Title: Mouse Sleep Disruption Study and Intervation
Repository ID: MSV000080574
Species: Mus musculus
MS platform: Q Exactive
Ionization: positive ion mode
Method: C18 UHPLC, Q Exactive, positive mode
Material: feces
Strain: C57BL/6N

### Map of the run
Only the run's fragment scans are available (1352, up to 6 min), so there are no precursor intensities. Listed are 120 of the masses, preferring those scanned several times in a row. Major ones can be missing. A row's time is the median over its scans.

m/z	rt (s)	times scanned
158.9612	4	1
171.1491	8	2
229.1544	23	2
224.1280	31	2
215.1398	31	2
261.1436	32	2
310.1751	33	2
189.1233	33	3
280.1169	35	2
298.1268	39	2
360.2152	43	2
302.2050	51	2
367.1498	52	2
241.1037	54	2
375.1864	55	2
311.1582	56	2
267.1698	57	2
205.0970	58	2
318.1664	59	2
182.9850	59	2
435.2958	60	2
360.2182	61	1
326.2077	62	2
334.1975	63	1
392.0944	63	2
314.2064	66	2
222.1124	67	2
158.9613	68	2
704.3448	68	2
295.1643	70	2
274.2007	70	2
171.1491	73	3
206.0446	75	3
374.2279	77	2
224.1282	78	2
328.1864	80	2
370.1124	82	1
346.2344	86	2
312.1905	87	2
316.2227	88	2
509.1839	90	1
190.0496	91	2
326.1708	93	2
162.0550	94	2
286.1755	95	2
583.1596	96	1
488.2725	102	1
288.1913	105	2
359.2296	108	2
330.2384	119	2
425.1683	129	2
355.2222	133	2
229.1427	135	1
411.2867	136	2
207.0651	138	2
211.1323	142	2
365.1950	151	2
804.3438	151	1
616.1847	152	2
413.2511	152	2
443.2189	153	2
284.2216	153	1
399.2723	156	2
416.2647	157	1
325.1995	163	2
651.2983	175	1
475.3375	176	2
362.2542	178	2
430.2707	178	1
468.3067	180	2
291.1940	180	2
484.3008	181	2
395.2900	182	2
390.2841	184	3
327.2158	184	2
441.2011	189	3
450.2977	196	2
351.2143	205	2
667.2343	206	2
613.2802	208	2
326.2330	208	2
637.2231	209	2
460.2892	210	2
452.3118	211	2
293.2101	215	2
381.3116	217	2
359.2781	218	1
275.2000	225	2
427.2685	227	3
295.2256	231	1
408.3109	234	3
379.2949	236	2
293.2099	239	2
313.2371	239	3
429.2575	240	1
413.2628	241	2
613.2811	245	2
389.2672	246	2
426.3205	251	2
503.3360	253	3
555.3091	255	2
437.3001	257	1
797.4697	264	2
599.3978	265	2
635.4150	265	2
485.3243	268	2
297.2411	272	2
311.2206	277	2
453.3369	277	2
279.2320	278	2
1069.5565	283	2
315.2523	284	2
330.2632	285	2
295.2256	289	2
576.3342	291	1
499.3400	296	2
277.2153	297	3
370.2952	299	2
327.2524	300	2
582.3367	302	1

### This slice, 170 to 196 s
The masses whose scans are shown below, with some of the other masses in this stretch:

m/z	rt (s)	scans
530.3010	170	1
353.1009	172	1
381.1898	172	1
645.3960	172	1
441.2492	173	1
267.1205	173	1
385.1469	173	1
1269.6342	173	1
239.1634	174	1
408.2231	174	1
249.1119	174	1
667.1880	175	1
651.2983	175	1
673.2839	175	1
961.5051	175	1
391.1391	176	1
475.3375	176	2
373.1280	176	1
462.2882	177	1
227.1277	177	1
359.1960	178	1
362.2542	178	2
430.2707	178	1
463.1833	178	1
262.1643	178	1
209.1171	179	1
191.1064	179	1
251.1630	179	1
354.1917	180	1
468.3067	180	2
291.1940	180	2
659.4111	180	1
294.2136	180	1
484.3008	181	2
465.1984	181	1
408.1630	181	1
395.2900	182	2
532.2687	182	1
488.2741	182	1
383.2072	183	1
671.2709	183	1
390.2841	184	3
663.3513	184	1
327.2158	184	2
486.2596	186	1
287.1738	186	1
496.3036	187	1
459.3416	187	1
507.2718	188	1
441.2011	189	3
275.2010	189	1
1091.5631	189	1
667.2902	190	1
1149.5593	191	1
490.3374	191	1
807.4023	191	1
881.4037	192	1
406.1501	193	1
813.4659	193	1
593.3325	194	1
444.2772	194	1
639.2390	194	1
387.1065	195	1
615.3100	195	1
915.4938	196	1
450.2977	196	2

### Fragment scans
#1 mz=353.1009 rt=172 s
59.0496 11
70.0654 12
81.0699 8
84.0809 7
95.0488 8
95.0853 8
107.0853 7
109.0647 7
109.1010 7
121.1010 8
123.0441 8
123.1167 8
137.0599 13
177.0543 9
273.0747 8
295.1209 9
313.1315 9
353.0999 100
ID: The ion at 177.0543 would be the monomer if this is a proton-bound dimer. Fragments with one fitting formula: 123.1167 C9H15+, 121.1010 C9H13+, 109.1010 C8H13+, 107.0853 C8H11+, 95.0853 C7H11+, 84.0809 C5H10N+, 81.0699 C6H9+, 70.0654 C4H8N+, 59.0496 C3H7O+. Possible markers: 84.0809 (lysine or pipecolate immonium), 70.0654 (proline immonium). Tentative formulas, best first: C12H21N2O8S+, score 0.23. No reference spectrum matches.

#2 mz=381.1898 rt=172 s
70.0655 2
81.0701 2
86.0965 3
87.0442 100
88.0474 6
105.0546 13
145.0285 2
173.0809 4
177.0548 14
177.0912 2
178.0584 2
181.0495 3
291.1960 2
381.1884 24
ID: Fragments with one fitting formula: 105.0546 C4H9O3+, 87.0442 C4H7O2+. Formula: undetermined. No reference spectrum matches.

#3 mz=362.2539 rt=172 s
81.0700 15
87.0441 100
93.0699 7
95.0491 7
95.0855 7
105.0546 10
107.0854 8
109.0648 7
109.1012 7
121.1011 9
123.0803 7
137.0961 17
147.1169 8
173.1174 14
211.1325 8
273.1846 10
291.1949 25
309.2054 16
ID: C18H36NO6+; most likely C18H32O6 as [M+NH4]+. No structure assigned.
Structure candidates for C18H32O6 [M+NH4]+, most likely first: delta14-10-PhytoF, CCC(O)C=CC1OC(C(O)CCCCCCCC(=O)O)CC1O: 13%; delta14-9-PhytoF, CCC(O)C=CC(O)C1CC(O)C(CCCCCCCC(=O)O)O1: 9%; delta10-13-PhytoF, CCC1OC(C(O)C=CC(O)CCCCCCCC(=O)O)CC1O: 4%; FA 18:2+4O, CCC(O)C1CC(O)C(C=CC(O)CCCCCCCC(=O)O)O1: 4%; not listed: 70%
Peak formulas, by exact mass: 81.0700 C6H9+; 87.0441 C4H7O2+; 93.0699 C7H9+; 95.0491 C6H7O+; 95.0855 C7H11+; 105.0546 C4H9O3+; 107.0854 C8H11+; 109.0648 C7H9O+; 109.1012 C8H13+; 121.1011 C9H13+; 123.0803 C8H11O+; 137.0961 C9H13O+; 147.1169 C11H15+; 173.1174 C9H17O3+; 273.1846 C18H25O2+; 291.1949 C18H27O3+; 309.2054 C18H29O4+ (2 H2O + NH3 lost)

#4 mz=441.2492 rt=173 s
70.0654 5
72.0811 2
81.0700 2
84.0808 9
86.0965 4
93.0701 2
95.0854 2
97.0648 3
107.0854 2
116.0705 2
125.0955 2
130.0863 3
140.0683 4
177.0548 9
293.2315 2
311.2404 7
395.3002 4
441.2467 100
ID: Best ion formula, uncertain: C24H33N4O4+. A better scan would help confirm this.
Peak formulas, by exact mass: 70.0654 C4H8N+; 72.0811 C4H10N+; 81.0700 C6H9+; 84.0808 C5H10N+; 86.0965 C5H12N+; 93.0701 C7H9+; 95.0854 C7H11+; 97.0648 C6H9O+; 107.0854 C8H11+; 116.0705 C5H10NO2+; 125.0955 C8H13O+; 130.0863 C6H12NO2+; 140.0683 C5H8N4O+•; 177.0548 C10H9O3+; 441.2467 C24H33N4O4+ (precursor)

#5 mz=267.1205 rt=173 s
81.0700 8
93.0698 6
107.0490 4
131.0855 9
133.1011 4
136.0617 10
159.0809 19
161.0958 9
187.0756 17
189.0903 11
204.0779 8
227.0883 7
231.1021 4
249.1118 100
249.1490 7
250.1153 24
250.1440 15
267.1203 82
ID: Fragments with one fitting formula: 131.0855 C10H11+, 93.0698 C7H9+, 81.0700 C6H9+. Formula: undetermined. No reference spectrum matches. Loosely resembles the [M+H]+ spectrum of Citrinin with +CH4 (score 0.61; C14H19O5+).

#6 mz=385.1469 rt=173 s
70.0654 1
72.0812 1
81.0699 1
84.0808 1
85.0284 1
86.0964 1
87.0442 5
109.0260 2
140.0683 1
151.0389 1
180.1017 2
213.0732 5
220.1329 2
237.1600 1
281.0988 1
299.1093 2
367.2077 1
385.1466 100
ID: Fragments with one fitting formula: 87.0442 C4H7O2+, 86.0964 C5H12N+, 85.0284 C4H5O2+, 84.0808 C5H10N+, 81.0699 C6H9+, 72.0812 C4H10N+, 70.0654 C4H8N+. Possible markers: 86.0964 (leucine or isoleucine immonium), 84.0808 (lysine or pipecolate immonium), 70.0654 (proline immonium). Formula: undetermined. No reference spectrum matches.

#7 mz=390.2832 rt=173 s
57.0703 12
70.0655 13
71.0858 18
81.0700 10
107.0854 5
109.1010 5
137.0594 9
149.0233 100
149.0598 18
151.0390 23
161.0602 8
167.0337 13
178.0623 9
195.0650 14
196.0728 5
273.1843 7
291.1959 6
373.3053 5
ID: Best ion formula, uncertain: C20H40NO6+. A better scan would help confirm this.
Peak formulas, by exact mass: 57.0703 C4H9+; 71.0858 C5H11+; 81.0700 C6H9+; 107.0854 C8H11+; 109.1010 C8H13+; 137.0594 C8H9O2+; 149.0233 C8H5O3+; 149.0598 C9H9O2+; 151.0390 C8H7O3+; 161.0602 C10H9O2+; 167.0337 C8H7O4+; 195.0650 C10H11O4+; 273.1843 C18H25O2+; 291.1959 C18H27O3+

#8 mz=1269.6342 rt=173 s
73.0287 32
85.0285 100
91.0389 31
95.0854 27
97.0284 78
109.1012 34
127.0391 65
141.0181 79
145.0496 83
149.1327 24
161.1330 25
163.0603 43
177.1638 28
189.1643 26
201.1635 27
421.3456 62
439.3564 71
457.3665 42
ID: Fragments with one fitting formula: 161.1330 C12H17+, 149.1327 C11H17+, 127.0391 C6H7O3+, 109.1012 C8H13+, 95.0854 C7H11+, 91.0389 C3H7O3+, 85.0285 C4H5O2+, 73.0287 C3H5O2+. Formula: undetermined. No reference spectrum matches.

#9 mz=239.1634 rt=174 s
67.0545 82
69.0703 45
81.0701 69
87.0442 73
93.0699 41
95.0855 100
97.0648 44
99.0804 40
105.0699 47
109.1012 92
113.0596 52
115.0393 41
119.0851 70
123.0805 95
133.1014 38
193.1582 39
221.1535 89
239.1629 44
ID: Losses from the precursor: H2O to 221.1535, CH2O2 to 193.1582. Fragments with one fitting formula: 133.1014 C10H13+, 123.0805 C8H11O+, 119.0851 C9H11+, 115.0393 C5H7O3+, 109.1012 C8H13+, 105.0699 C8H9+, 95.0855 C7H11+, 93.0699 C7H9+, 87.0442 C4H7O2+, 81.0701 C6H9+, 69.0703 C5H9+, 67.0545 C5H7+. Formula: undetermined. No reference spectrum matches.

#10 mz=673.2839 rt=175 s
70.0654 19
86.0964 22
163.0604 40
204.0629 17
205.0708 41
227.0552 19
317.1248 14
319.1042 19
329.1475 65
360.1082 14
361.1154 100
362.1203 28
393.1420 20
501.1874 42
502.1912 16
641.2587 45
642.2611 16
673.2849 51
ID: C34H42N4NaO9+; most likely C34H42N4O9 as [M+Na]+. No structure assigned.
Structure candidates for C34H42N4O9 [M+Na]+, most likely first: COC(=O)C1C(=O)c2c([nH]c(CC3NC(=O)C(C)=C3CCO)c2C)C1c1[nH]c(CC2NC(=O)C(CCO)=C2C)c(C)c1CCC(=O)O (in silico): 10%; not listed: 90%
Peak formulas, by exact mass: 70.0654 C4H8N+; 86.0964 C5H12N+; 204.0629 C9H11NNaO3+; 641.2587 C33H38N4NaO8+ (CH4O lost); 673.2849 C34H42N4NaO9+ (precursor)

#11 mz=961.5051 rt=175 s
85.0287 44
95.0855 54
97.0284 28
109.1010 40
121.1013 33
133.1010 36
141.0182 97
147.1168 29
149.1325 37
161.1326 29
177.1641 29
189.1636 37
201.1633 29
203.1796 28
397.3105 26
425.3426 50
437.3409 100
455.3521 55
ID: Fragments with one fitting formula: 161.1326 C12H17+, 149.1325 C11H17+, 147.1168 C11H15+, 133.1010 C10H13+, 121.1013 C9H13+, 109.1010 C8H13+, 95.0855 C7H11+, 85.0287 C4H5O2+. Formula: undetermined. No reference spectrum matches.

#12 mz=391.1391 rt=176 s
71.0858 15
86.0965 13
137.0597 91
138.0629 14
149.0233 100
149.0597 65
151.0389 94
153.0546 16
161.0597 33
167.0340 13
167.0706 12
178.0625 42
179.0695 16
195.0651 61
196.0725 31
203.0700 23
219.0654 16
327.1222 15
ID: Losses from the precursor: CH2O2 + H2O to 327.1222. Fragments with one fitting formula: 153.0546 C8H9O3+, 86.0965 C5H12N+, 71.0858 C5H11+. Tentative formulas, best first: C21H19N4O4+, score 0.32. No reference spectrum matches.

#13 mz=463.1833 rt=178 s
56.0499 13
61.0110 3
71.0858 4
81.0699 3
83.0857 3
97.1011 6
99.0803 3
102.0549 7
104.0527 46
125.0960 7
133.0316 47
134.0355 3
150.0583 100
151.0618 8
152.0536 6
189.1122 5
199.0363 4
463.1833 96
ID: Best ion formula, uncertain: C24H28N2NaO6+. Some main peaks are unassigned, so the spectrum may be mixed.

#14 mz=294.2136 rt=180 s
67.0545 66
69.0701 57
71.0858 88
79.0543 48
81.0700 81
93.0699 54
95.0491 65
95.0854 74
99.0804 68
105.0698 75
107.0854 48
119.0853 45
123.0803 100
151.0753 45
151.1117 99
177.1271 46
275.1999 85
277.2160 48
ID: Best ion formula, uncertain: C18H29O3+. Class: Fatty Acyls. The selected precursor is its M+1 isotope peak.

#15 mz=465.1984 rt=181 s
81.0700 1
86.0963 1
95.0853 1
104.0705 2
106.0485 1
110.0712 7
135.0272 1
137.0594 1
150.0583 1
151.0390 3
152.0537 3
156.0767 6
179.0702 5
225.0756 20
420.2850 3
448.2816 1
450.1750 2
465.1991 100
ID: C24H30N2NaO6+; most likely C24H30N2O6 as [M+Na]+. No structure assigned. Class: Cinnamic acids and derivatives. Another ion of the same compound would help confirm this.
Peak formulas, by exact mass: 81.0700 C6H9+; 86.0963 C5H12N+; 95.0853 C7H11+; 104.0705 C4H10NO2+; 137.0594 C8H9O2+; 151.0390 C8H7O3+; 179.0702 C10H11O3+; 225.0756 C11H13O5+; 465.1991 C24H30N2NaO6+ (precursor)

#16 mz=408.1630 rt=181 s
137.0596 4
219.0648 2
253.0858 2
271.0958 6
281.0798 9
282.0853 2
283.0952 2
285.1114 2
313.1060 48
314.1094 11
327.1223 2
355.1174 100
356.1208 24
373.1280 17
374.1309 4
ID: [M+NH4]+ of C20H22O8; best candidate, uncertain: COc1cc(CCC(=O)O)cc(-c2cc(CCC(=O)O)cc(OC)c2O)c1O.
Structure candidates for C20H22O8 [M+NH4]+, most likely first: COc1cc(CCC(=O)O)cc(-c2cc(CCC(=O)O)cc(OC)c2O)c1O: 64%; not listed: 36%
Peak formulas, by exact mass: 271.0958 C16H15O4+; 281.0798 C17H13O4+; 313.1060 C18H17O5+; 355.1174 C20H19O6+ (2 H2O + NH3 lost); 373.1280 C20H21O7+ (H2O + NH3 lost)

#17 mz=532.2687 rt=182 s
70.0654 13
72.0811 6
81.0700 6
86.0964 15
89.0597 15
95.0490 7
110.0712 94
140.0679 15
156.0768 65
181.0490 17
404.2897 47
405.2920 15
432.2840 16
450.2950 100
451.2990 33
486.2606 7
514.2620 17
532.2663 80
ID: Fragments with one fitting formula: 89.0597 C4H9O2+, 86.0964 C5H12N+, 81.0700 C6H9+, 72.0811 C4H10N+, 70.0654 C4H8N+. Formula: undetermined. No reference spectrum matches.

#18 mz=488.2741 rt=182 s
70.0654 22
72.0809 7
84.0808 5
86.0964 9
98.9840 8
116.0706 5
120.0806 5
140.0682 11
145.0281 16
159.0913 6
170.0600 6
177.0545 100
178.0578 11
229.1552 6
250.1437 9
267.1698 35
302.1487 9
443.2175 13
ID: Losses from the precursor: C2H7N to 443.2175. Fragments with one fitting formula: 159.0913 C10H11N2+, 86.0964 C5H12N+, 72.0809 C4H10N+, 70.0654 C4H8N+. Possible markers: 70.0654 (proline immonium). Formula: undetermined. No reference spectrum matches.

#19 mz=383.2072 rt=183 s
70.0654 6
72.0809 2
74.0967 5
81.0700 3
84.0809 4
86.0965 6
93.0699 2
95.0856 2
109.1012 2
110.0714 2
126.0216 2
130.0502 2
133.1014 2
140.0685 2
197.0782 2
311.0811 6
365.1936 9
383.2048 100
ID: Fragments with one fitting formula: 133.1014 C10H13+, 130.0502 C5H8NO3+, 109.1012 C8H13+, 95.0856 C7H11+, 93.0699 C7H9+, 86.0965 C5H12N+, 84.0809 C5H10N+, 81.0700 C6H9+, 74.0967 C4H12N+, 72.0809 C4H10N+, 70.0654 C4H8N+. Possible markers: 86.0965 (leucine or isoleucine immonium), 84.0809 (lysine or pipecolate immonium), 70.0654 (proline immonium). Formula: undetermined. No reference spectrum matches.

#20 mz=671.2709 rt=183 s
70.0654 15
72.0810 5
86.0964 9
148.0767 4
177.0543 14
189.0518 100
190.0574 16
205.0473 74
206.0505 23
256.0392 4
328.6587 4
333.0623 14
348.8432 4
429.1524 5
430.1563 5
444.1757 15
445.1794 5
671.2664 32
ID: Fragments with one fitting formula: 86.0964 C5H12N+, 70.0654 C4H8N+. Formula: undetermined. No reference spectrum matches.

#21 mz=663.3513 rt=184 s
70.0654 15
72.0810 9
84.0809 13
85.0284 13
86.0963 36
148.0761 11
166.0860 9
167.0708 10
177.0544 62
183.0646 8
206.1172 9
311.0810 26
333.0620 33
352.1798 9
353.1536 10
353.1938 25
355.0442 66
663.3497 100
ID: Fragments with one fitting formula: 86.0963 C5H12N+, 85.0284 C4H5O2+, 84.0809 C5H10N+, 72.0810 C4H10N+, 70.0654 C4H8N+. Possible markers: 86.0963 (leucine or isoleucine immonium), 84.0809 (lysine or pipecolate immonium), 70.0654 (proline immonium). Formula: undetermined. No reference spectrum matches.

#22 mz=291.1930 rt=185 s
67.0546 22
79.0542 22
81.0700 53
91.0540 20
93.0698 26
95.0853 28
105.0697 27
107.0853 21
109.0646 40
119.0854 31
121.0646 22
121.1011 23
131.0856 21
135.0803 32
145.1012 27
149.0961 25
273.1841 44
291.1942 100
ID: Fragments with one fitting formula: 121.1011 C9H13+, 107.0853 C8H11+, 95.0853 C7H11+, 93.0698 C7H9+, 91.0540 C7H7+, 81.0700 C6H9+, 79.0542 C6H7+, 67.0546 C5H7+. Possible markers: 91.0540 (benzyl or tropylium). Formula: undetermined. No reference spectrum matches.

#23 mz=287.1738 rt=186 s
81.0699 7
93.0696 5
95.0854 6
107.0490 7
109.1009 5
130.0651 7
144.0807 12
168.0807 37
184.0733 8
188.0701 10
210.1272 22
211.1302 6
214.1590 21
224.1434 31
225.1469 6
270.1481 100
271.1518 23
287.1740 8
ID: [M+H]+ of C17H22N2O2; best candidate, uncertain: CCCCCC1NC(C(=O)O)Cc2c1[nH]c1ccccc21.
Structure candidates for C17H22N2O2 [M+H]+, most likely first: CCCCCC1NC(C(=O)O)Cc2c1[nH]c1ccccc21: 68%; not listed: 32%
Peak formulas, by exact mass: 81.0699 C6H9+; 93.0696 C7H9+; 95.0854 C7H11+; 107.0490 C7H7O+; 109.1009 C8H13+; 130.0651 C9H8N+; 144.0807 C10H10N+; 168.0807 C12H10N+; 188.0701 C11H10NO2+ (C6H13N lost); 210.1272 C15H16N+ (C2H7NO2 lost); 214.1590 C15H20N+ (C2H3NO2 lost); 224.1434 C16H18N+ (CH5NO2 lost); 270.1481 C17H20NO2+ (NH3 lost); 287.1740 C17H23N2O2+ (precursor)

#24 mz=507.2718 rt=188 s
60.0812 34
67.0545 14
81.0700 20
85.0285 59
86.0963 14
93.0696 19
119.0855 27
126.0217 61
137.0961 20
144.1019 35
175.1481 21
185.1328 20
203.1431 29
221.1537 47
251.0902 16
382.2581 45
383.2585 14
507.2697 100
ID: C23H43N2O8S+; most likely C23H42N2O8S as [M+H]+. No structure assigned.
Structure candidates for C23H42N2O8S [M+H]+, most likely first: C[N+](C)(C)CC(CC(=O)[O-])OC(=O)CCCCCCCC=CCCCC(=O)NCCS(=O)(=O)O (in silico): 11%; not listed: 89%
Peak formulas, by exact mass: 60.0812 C3H10N+; 67.0545 C5H7+; 81.0700 C6H9+; 85.0285 C4H5O2+; 86.0963 C5H12N+; 93.0696 C7H9+; 119.0855 C9H11+; 126.0217 C2H8NO3S+; 137.0961 C9H13O+; 144.1019 C7H14NO2+; 175.1481 C13H19+; 185.1328 C14H17+; 203.1431 C14H19O+; 221.1537 C14H21O2+; 382.2581 C21H36NO5+; 507.2697 C23H43N2O8S+ (precursor)

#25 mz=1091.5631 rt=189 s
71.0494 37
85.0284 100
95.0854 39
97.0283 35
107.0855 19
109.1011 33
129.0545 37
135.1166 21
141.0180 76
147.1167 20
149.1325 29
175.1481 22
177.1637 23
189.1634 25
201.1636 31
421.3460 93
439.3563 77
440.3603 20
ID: Tentatively Kudzusaponin SA3, CC1OC(OC2C(OC3C(OC4CCC5(C)C(CCC6(C)C5CC=C5C7CC(C)(C)C(O)C(OC8OCC(O)C(O)C8O)C7(C)CCC56C)C4(C)CO)OC(C(=O)O)C(O)C3O)OC(CO)C(O)C2O)C(O)C(O)C1O or a related isomer (C53H86O23, [M+H]+).
Peak formulas, by exact mass: 71.0494 C4H7O+; 85.0284 C4H5O2+; 95.0854 C7H11+; 97.0283 C5H5O2+; 107.0855 C8H11+; 109.1011 C8H13+; 129.0545 C6H9O3+; 135.1166 C10H15+; 141.0180 C6H5O4+; 147.1167 C11H15+; 149.1325 C11H17+; 175.1481 C13H19+; 177.1637 C13H21+; 189.1634 C14H21+; 201.1636 C15H21+; 421.3460 C30H45O+; 439.3563 C30H47O2+

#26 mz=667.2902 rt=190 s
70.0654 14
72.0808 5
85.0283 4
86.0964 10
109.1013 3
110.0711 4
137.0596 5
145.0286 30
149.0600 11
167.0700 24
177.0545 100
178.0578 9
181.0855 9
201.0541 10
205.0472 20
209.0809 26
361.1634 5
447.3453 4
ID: Best ion formula, uncertain: C35H43N2O11+.
Peak formulas, by exact mass: 70.0654 C4H8N+; 72.0808 C4H10N+; 86.0964 C5H12N+; 137.0596 C8H9O2+; 145.0286 C9H5O2+; 149.0600 C9H9O2+; 167.0700 C9H11O3+; 177.0545 C10H9O3+; 181.0855 C10H13O3+; 201.0541 C12H9O3+; 209.0809 C11H13O4+; 361.1634 C20H25O6+

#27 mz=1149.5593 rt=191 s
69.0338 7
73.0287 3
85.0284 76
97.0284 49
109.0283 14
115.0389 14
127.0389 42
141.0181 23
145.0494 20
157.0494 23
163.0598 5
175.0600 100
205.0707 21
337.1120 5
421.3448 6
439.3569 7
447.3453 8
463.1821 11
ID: Best ion formula, uncertain: C55H89O25+. A better scan would help confirm this.
Peak formulas, by exact mass: 69.0338 C4H5O+; 85.0284 C4H5O2+; 97.0284 C5H5O2+; 109.0283 C6H5O2+; 115.0389 C5H7O3+; 127.0389 C6H7O3+; 141.0181 C6H5O4+; 145.0494 C6H9O4+; 157.0494 C7H9O4+; 163.0598 C6H11O5+; 175.0600 C7H11O5+; 205.0707 C8H13O6+; 337.1120 C13H21O10+; 421.3448 C30H45O+; 439.3569 C30H47O2+; 447.3453 C28H47O4+; 463.1821 C20H31O12+

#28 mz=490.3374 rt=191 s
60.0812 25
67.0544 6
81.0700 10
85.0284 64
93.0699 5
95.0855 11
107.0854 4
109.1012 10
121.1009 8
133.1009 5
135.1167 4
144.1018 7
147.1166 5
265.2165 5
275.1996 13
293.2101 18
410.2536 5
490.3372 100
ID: A weak lead: CAR 18:1;O4, C25H47NO8, [M+H]+.
Peak formulas, by exact mass: 60.0812 C3H10N+; 67.0544 C5H7+; 81.0700 C6H9+; 85.0284 C4H5O2+; 93.0699 C7H9+; 95.0855 C7H11+; 107.0854 C8H11+; 109.1012 C8H13+; 121.1009 C9H13+; 133.1009 C10H13+; 135.1167 C10H15+; 144.1018 C7H14NO2+; 147.1166 C11H15+; 265.2165 C17H29O2+; 410.2536 C22H36NO6+; 490.3372 C25H48NO8+ (precursor)

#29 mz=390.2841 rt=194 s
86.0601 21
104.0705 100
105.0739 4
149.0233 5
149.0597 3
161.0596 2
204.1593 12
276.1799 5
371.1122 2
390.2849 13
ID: Tentative formulas, best first: C20H40NO6+, score 0.87. If C20H40NO6+: assigned product ions: 276.1799 C13H26NO5+, 204.1593 C10H22NO3+, 149.0233 C8H5O3+. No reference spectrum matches.

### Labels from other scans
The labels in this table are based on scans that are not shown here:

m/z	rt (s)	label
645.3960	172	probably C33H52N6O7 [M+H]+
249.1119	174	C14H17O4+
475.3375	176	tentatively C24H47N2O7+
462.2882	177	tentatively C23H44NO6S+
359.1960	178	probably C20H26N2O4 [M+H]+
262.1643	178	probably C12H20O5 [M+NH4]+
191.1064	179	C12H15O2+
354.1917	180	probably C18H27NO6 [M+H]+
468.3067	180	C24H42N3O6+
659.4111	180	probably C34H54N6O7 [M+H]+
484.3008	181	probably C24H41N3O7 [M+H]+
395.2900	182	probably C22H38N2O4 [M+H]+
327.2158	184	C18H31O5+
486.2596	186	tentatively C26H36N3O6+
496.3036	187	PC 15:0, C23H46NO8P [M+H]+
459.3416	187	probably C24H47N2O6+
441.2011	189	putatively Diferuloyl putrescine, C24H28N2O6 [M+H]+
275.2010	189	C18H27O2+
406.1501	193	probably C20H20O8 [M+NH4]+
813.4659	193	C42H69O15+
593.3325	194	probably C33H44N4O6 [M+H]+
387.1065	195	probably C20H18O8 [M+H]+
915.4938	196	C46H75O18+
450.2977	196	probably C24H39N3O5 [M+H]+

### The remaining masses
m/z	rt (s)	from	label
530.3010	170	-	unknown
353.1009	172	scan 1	unknown
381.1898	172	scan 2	unknown
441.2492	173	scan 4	tentatively C24H33N4O4+
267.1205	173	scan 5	unknown
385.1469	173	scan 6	unknown
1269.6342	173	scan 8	unknown
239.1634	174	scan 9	unknown
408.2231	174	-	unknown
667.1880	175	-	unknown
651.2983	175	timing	probably [M+H]+ of the molecule that gives 673.2839 (C34H42N4O9)
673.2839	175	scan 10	probably C34H42N4O9 [M+Na]+
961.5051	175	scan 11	unknown
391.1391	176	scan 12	unknown
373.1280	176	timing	probably [M+H-H2O]+ of the molecule that gives 408.1630 (C20H22O8)
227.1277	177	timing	probably [M+H-H2O]+ of the molecule that gives 262.1643 (C12H20O5)
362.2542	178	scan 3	probably C18H32O6 [M+NH4]+
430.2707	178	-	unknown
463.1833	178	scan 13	tentatively C24H28N2NaO6+ (the spectrum may be mixed)
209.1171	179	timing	probably [M+H-2H2O]+ of the molecule that gives 262.1643 (C12H20O5)
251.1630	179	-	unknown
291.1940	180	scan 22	unknown
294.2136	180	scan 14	perhaps an isotope peak of C18H29O3+
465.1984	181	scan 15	probably C24H30N2O6 [M+Na]+
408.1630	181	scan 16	tentatively COc1cc(CCC(=O)O)cc(-c2cc(CCC(=O)O)cc(OC)c2O)c1O, C20H22O8 [M+NH4]+
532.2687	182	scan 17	unknown
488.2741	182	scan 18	unknown
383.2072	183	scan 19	unknown
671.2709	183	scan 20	unknown
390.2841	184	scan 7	tentatively C20H40NO6+
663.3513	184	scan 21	unknown
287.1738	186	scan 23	tentatively CCCCCC1NC(C(=O)O)Cc2c1[nH]c1ccccc21, C17H22N2O2 [M+H]+
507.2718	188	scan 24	probably C23H42N2O8S [M+H]+
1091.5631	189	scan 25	tentatively Kudzusaponin SA3 or an isomer, C53H86O23 [M+H]+
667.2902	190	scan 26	tentatively C35H43N2O11+
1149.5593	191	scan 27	tentatively C55H89O25+
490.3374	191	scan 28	tentatively CAR 18:1;O4, C25H47NO8 [M+H]+
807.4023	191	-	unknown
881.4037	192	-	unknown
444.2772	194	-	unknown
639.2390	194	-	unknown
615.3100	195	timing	probably [M+Na]+ of the molecule that gives 593.3325 (C33H44N4O6)

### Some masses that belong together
- At 175 s, 2 masses probably come from one molecule, C34H42N4O9: 673.2839 [M+Na]+ and 651.2983 [M+H]+.
- At 178 s, 3 masses probably come from one molecule, C12H20O5: 262.1643 [M+NH4]+, 227.1277 [M+H-H2O]+ and 209.1171 [M+H-2H2O]+.
- At 181 s, 2 masses probably come from one molecule, tentatively COc1cc(CCC(=O)O)cc(-c2cc(CCC(=O)O)cc(OC)c2O)c1O (C20H22O8): 408.1630 [M+NH4]+ and 373.1280 [M+H-H2O]+.
- At 194 s, 2 masses probably come from one molecule, C33H44N4O6: 593.3325 [M+H]+ and 615.3100 [M+Na]+.